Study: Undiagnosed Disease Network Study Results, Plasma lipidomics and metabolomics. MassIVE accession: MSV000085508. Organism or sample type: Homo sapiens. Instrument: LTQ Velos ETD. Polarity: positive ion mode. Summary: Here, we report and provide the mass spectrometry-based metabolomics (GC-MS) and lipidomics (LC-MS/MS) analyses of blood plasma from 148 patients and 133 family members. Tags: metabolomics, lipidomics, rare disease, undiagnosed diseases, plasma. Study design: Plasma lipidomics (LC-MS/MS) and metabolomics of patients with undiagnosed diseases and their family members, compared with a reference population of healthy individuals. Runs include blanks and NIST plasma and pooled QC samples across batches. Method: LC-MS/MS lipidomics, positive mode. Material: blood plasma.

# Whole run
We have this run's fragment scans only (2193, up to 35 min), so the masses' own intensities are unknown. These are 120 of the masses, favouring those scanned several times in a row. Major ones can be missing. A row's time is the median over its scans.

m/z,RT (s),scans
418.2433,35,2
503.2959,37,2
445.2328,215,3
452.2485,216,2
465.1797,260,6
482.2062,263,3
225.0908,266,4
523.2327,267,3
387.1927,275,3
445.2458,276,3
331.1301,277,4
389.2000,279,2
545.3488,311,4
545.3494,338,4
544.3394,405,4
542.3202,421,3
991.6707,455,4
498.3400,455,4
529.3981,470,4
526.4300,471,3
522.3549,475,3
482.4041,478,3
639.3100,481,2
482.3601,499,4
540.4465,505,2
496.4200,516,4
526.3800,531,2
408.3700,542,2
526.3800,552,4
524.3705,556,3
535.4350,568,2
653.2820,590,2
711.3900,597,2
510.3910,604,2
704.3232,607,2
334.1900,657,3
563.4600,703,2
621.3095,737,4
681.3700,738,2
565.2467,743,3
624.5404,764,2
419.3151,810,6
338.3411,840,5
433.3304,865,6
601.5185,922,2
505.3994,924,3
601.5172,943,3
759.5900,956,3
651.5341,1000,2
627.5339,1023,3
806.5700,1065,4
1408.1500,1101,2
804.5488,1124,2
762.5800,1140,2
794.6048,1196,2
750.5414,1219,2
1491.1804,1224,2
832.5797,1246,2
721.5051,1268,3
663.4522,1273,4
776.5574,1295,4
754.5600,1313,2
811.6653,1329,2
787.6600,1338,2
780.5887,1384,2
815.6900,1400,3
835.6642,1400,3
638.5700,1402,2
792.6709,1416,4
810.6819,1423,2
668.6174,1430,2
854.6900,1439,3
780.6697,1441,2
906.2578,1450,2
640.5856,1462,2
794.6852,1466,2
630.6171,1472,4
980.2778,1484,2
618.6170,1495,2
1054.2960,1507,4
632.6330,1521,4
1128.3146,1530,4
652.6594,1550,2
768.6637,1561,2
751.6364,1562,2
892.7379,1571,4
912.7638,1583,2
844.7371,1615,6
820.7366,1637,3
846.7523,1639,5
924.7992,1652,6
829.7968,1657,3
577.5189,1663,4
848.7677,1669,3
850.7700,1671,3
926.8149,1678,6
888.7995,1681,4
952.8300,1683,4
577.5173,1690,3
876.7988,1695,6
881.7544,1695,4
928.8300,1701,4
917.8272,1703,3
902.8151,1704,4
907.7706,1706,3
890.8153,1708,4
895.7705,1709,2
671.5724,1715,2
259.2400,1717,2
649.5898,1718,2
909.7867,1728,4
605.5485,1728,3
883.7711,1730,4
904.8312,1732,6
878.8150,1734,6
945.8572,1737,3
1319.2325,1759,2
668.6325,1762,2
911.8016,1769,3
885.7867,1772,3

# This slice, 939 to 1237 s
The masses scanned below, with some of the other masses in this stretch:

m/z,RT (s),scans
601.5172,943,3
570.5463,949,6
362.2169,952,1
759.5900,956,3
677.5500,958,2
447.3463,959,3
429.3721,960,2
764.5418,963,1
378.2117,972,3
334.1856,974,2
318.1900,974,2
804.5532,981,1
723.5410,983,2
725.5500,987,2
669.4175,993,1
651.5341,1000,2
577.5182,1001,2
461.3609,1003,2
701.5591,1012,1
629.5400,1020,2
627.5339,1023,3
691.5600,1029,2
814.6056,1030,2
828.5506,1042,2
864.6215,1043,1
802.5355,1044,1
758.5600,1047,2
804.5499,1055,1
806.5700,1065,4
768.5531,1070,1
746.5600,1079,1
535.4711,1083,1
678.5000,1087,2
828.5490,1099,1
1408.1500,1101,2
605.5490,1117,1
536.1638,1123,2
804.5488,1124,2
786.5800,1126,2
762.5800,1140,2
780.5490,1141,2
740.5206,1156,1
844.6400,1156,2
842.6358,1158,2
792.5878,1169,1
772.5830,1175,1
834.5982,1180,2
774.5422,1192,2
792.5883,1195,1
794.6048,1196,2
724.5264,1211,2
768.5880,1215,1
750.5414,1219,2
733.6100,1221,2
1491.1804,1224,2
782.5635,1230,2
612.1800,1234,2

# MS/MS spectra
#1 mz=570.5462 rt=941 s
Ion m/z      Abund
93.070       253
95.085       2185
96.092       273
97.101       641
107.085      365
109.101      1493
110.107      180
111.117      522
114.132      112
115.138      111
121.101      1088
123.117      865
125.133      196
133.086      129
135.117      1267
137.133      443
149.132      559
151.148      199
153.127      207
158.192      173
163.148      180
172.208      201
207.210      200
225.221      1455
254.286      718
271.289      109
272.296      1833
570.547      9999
By mass alone: 163.148 C12H19+, 153.127 C10H17O+, 151.148 C11H19+, 149.132 C11H17+, 137.133 C10H17+, 135.117 C10H15+, 133.086 C6H13O3+, 123.117 C9H15+, 121.101 C9H13+, 111.117 C8H15+, 109.101 C8H13+, 107.085 C8H11+, 97.101 C7H13+, 95.085 C7H11+, 93.070 C7H9+.

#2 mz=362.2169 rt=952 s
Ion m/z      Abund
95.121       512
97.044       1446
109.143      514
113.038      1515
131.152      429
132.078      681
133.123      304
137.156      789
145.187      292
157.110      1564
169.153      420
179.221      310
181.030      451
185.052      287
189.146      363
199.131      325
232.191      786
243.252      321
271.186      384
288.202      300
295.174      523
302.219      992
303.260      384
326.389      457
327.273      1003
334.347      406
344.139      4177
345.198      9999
Ion formula C17H32NO7+; adduct and structure open. A better scan would help confirm this.

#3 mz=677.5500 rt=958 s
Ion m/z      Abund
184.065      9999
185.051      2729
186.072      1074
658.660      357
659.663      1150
Likely inorganic or metal-containing ion. A better scan would help confirm this. Estimated probability 0.78.

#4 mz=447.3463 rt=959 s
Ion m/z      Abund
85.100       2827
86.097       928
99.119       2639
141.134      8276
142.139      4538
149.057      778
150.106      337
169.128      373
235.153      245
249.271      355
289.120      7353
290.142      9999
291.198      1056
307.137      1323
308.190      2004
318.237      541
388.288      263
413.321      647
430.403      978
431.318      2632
Ion formula probably C28H47O4+. A better scan would help confirm this. Some main peaks are unassigned, so the spectrum may be mixed.

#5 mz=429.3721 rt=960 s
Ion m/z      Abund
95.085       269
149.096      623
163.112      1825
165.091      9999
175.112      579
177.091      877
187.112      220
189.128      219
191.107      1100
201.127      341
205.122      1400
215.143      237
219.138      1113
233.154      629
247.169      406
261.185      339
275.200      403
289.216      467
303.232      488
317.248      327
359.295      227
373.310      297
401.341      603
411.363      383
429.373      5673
Ion formula C29H49O2+; adduct and structure open. Estimated probability 0.98. Likely class: Prenol lipids.
Peaks:
- 429.373: precursor
- 401.341: C27H45O2+ (C2H4 lost)
- 303.232: C20H31O2+
- 289.216: C19H29O2+
- 275.200: C18H27O2+
- 247.169: C16H23O2+
- 233.154: C15H21O2+
- 219.138: C14H19O2+
- 205.122: C13H17O2+
- 191.107: C12H15O2+
- 177.091: C11H13O2+
- 175.112: C12H15O+
- 165.091: C10H13O2+
- 163.112: C11H15O+
- 149.096: C10H13O+

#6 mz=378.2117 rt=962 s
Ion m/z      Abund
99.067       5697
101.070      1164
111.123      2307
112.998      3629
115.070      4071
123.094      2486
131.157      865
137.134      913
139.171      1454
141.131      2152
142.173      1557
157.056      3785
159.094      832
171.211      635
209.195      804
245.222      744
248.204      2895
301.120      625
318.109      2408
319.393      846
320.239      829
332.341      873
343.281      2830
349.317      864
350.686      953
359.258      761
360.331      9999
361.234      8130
By mass alone: 171.211 C12H27+, 101.070 C4H9N2O+.

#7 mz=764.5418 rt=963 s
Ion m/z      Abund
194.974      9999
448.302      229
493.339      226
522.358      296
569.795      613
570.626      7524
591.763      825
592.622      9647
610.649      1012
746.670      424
Ion formula probably C40H79NO10P+. A better scan would help confirm this. Some main peaks are unassigned, so the spectrum may be mixed.

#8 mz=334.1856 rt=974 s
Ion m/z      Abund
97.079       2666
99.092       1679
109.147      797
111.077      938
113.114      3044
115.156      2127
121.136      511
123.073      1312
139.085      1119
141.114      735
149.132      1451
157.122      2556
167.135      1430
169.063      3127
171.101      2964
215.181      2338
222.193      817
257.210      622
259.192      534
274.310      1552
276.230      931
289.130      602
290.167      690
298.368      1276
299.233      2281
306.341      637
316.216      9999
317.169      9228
By mass alone: 171.101 C9H15O3+, 157.122 C9H17O2+, 99.092 C5H11N2+.

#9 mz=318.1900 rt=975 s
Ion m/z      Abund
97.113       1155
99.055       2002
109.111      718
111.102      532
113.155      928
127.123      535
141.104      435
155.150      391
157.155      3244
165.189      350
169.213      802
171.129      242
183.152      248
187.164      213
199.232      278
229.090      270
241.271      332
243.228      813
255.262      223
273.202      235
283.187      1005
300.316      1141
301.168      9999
Ion formula C15H28NO6+; adduct and structure open. A better scan would help confirm this.

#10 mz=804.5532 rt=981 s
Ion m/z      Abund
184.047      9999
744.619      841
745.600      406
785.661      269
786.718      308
Ion formula probably C46H79NO8P+. A better scan would help confirm this. Some main peaks are unassigned, so the spectrum may be mixed.

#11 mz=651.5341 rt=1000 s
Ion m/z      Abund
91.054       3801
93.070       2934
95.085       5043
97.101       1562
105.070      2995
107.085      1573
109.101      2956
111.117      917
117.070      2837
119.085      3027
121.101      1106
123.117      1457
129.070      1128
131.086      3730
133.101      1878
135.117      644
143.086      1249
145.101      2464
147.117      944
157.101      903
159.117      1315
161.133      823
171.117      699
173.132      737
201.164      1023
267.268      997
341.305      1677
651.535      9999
Likely formula C43H72O5 ([M+H-H2O]+, ion C43H71O4+). Estimated probability 0.95. Likely class: Glycerolipids.
Peaks:
- 651.535: precursor
- 341.305: C21H41O3+
- 267.268: C18H35O+
- 201.164: C15H21+
- 173.132: C13H17+
- 171.117: C13H15+
- 161.133: C12H17+
- 159.117: C12H15+
- 157.101: C12H13+
- 147.117: C11H15+
- 145.101: C11H13+
- 143.086: C11H11+
- 135.117: C10H15+
- 133.101: C10H13+
- 131.086: C10H11+
- 129.070: C10H9+
- 123.117: C9H15+
- 121.101: C9H13+
- 119.085: C9H11+
- 117.070: C9H9+
- 111.117: C8H15+
- 109.101: C8H13+
- 107.085: C8H11+
- 105.070: C8H9+
- 97.101: C7H13+
- 95.085: C7H11+
- 93.070: C7H9+
- 91.054: C7H7+

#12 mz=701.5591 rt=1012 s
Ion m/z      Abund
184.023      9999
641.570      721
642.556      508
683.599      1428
Ion formula probably C39H78N2O6P+. A better scan would help confirm this.

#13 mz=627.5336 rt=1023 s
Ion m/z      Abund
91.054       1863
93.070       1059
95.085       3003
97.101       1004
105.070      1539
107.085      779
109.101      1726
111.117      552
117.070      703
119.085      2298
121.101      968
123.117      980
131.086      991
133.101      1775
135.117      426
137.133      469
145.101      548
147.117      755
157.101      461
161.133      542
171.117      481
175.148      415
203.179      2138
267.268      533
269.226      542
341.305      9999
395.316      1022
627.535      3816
Ion formula C41H71O4+; adduct and structure open. Estimated probability 0.96. Likely class: Glycerolipids.
Peaks:
- 627.535: precursor
- 395.316: C24H43O4+
- 341.305: C21H41O3+
- 269.226: C20H29+
- 267.268: C18H35O+
- 203.179: C15H23+
- 175.148: C13H19+
- 171.117: C13H15+
- 161.133: C12H17+
- 157.101: C12H13+
- 147.117: C11H15+
- 145.101: C11H13+
- 137.133: C10H17+
- 135.117: C10H15+
- 133.101: C10H13+
- 131.086: C10H11+
- 123.117: C9H15+
- 121.101: C9H13+
- 119.085: C9H11+
- 117.070: C9H9+
- 111.117: C8H15+
- 109.101: C8H13+
- 107.085: C8H11+
- 105.070: C8H9+
- 97.101: C7H13+
- 95.085: C7H11+
- 93.070: C7H9+
- 91.054: C7H7+

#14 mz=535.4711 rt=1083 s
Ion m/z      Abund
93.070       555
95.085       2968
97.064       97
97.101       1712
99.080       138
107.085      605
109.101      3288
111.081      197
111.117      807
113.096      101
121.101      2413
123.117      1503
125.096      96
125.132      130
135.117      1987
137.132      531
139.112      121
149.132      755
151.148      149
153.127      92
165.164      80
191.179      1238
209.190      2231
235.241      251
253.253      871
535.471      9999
Ion formula C34H63O4+; adduct and structure open. Estimated probability 0.95. Likely class: Glycerolipids.
Peaks:
- 535.471: precursor
- 253.253: C17H33O+
- 235.241: C17H31+
- 209.190: C14H25O+
- 191.179: C14H23+
- 151.148: C11H19+
- 149.132: C11H17+
- 137.132: C10H17+
- 135.117: C10H15+
- 123.117: C9H15+
- 121.101: C9H13+
- 111.117: C8H15+
- 111.081: C7H11O+
- 109.101: C8H13+
- 107.085: C8H11+
- 99.080: C6H11O+
- 97.101: C7H13+
- 95.085: C7H11+
- 93.070: C7H9+

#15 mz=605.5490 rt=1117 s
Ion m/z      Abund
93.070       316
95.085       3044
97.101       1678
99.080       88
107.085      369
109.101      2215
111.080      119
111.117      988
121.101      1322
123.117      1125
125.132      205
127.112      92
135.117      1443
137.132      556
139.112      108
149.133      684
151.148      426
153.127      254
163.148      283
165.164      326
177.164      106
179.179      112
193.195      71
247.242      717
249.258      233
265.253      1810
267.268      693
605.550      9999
Ion formula C39H73O4+; adduct and structure open. Estimated probability 1.00. Likely class: Glycerolipids.
Peaks:
- 605.550: precursor
- 267.268: C18H35O+
- 265.253: C18H33O+
- 249.258: C18H33+
- 247.242: C18H31+
- 165.164: C12H21+
- 163.148: C12H19+
- 153.127: C10H17O+
- 151.148: C11H19+
- 149.133: C11H17+
- 137.132: C10H17+
- 135.117: C10H15+
- 125.132: C9H17+
- 123.117: C9H15+
- 121.101: C9H13+
- 111.117: C8H15+
- 109.101: C8H13+
- 107.085: C8H11+
- 97.101: C7H13+
- 95.085: C7H11+
- 93.070: C7H9+

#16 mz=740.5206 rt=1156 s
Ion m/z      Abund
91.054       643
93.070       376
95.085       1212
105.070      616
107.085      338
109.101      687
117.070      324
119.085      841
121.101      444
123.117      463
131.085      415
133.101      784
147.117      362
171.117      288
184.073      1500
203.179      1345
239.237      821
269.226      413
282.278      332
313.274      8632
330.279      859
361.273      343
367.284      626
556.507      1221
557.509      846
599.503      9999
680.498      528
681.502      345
Ion formula C41H75NO8P+; adduct and structure open. Estimated probability 1.00. Likely class: Glycerophospholipids.
Peaks:
- 599.503: C39H67O4+
- 556.507: C37H66NO2+
- 367.284: C22H39O4+
- 330.279: C22H36NO+
- 313.274: C19H37O3+
- 269.226: C20H29+
- 239.237: C16H31O+
- 203.179: C15H23+
- 184.073: C5H15NO4P+
- 133.101: C10H13+
- 131.085: C10H11+
- 123.117: C9H15+
- 121.101: C9H13+
- 119.085: C9H11+
- 109.101: C8H13+
- 105.070: C8H9+
- 95.085: C7H11+
- 91.054: C7H7+

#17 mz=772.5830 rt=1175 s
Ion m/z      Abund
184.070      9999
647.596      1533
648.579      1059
Ion formula C43H83NO8P+; adduct and structure open.

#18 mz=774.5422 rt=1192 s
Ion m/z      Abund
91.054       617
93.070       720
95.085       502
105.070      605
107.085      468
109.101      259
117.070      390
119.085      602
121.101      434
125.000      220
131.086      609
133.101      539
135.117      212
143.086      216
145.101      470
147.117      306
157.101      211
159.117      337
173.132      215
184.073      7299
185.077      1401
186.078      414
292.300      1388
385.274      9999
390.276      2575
Ion formula C45H77NO7P+; adduct and structure open. Estimated probability 0.99. Likely class: Glycerophospholipids.
Peaks:
- 390.276: C20H41NO4P+
- 385.274: C25H37O3+
- 292.300: C20H38N+
- 184.073: C5H15NO4P+
- 145.101: C11H13+
- 133.101: C10H13+
- 131.086: C10H11+
- 121.101: C9H13+
- 119.085: C9H11+
- 107.085: C8H11+
- 105.070: C8H9+
- 95.085: C7H11+
- 93.070: C7H9+
- 91.054: C7H7+

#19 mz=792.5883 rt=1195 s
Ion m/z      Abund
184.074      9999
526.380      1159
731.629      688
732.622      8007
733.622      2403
[M+H]+ of PC O-38:6, C46H82NO7P (rule-based lipid annotation).
Peaks:
- 184.074: C5H15NO4P+

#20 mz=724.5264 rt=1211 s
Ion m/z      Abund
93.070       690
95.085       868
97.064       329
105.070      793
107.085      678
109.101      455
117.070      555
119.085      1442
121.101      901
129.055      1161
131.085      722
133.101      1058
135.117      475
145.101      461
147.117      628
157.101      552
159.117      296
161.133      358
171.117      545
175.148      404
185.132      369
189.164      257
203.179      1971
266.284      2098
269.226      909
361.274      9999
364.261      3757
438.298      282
Ion formula C41H75NO7P+; adduct and structure open. Estimated probability 1.00. Likely class: Glycerophospholipids.
Peaks:
- 364.261: C18H39NO4P+
- 361.274: C23H37O3+
- 269.226: C20H29+
- 266.284: C18H36N+
- 203.179: C15H23+
- 175.148: C13H19+
- 171.117: C13H15+
- 157.101: C12H13+
- 147.117: C11H15+
- 145.101: C11H13+
- 135.117: C10H15+
- 133.101: C10H13+
- 131.085: C10H11+
- 129.055: C6H9O3+
- 121.101: C9H13+
- 119.085: C9H11+
- 117.070: C9H9+
- 109.101: C8H13+
- 107.085: C8H11+
- 105.070: C8H9+
- 95.085: C7H11+
- 93.070: C7H9+

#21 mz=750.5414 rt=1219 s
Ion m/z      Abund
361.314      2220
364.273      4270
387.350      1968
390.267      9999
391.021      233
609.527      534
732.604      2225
Lipid PE O-38:6 (C43H76NO7P, [M+H]+); chains and positions are not fixed. A better scan would help confirm this. Estimated probability 0.92.
Peaks:
- 387.350: C26H45NO+•

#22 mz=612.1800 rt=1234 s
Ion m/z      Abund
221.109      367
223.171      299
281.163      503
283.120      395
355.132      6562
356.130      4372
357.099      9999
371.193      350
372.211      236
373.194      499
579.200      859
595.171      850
Likely siloxane background ion. A better scan would help confirm this. Estimated probability 0.93.

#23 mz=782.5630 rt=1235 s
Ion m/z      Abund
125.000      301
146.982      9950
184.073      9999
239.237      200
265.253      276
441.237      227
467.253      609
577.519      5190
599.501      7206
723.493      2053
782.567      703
Ion formula C42H82NNaO8P+; adduct and structure open. Estimated probability 0.97. Likely class: Glycerophospholipids.
Peaks:
- 782.567: precursor
- 723.493: C39H73NaO8P+ (C3H9N lost)
- 577.519: C37H69O4+
- 467.253: C23H41NaO6P+
- 146.982: C2H5NaO4P+

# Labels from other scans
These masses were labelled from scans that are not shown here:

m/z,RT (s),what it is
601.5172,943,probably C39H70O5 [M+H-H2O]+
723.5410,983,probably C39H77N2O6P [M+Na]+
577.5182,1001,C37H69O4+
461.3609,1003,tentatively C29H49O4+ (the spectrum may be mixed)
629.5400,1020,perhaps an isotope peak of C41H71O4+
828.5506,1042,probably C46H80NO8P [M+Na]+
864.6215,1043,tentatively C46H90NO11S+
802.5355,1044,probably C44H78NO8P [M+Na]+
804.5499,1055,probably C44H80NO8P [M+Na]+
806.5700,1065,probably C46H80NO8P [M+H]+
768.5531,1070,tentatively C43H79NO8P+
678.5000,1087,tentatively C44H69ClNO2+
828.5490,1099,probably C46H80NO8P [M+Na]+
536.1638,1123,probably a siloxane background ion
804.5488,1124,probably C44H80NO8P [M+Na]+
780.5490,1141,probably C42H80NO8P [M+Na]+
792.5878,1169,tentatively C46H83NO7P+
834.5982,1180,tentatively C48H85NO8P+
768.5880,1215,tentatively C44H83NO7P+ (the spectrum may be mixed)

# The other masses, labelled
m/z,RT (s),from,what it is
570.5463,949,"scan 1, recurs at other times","not assigned (perhaps background, or a peak's tail)"
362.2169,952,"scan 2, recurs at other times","probably C17H32NO7+ (perhaps background, or a peak's tail)"
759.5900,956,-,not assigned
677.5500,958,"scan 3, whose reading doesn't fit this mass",not assigned
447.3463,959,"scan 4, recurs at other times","tentatively C28H47O4+ (the spectrum may be mixed) (perhaps background, or a peak's tail)"
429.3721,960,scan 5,C29H49O2+
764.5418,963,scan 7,tentatively C40H79NO10P+ (the spectrum may be mixed)
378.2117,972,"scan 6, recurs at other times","not assigned (perhaps background, or a peak's tail)"
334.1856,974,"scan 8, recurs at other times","not assigned (perhaps background, or a peak's tail)"
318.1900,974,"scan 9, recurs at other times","probably C15H28NO6+ (perhaps background, or a peak's tail)"
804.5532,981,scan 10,tentatively C46H79NO8P+ (the spectrum may be mixed)
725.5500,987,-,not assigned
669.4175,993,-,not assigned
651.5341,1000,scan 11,probably C43H72O5 [M+H-H2O]+
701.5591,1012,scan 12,tentatively C39H78N2O6P+
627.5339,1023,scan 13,C41H71O4+
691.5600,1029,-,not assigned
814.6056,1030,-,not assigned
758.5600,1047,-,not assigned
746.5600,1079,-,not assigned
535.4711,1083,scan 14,C34H63O4+
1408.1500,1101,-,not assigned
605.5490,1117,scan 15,C39H73O4+
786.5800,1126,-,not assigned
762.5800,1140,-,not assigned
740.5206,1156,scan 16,C41H75NO8P+
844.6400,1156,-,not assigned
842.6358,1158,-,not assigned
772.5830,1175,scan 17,probably C43H83NO8P+
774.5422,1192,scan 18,C45H77NO7P+
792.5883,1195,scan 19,"PC O-38:6, C46H82NO7P [M+H]+"
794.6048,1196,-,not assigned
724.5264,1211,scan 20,C41H75NO7P+
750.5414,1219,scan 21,"likely PE O-38:6, C43H76NO7P [M+H]+"
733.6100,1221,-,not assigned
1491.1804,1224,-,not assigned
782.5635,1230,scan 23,C42H82NNaO8P+
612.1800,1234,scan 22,probably a siloxane background ion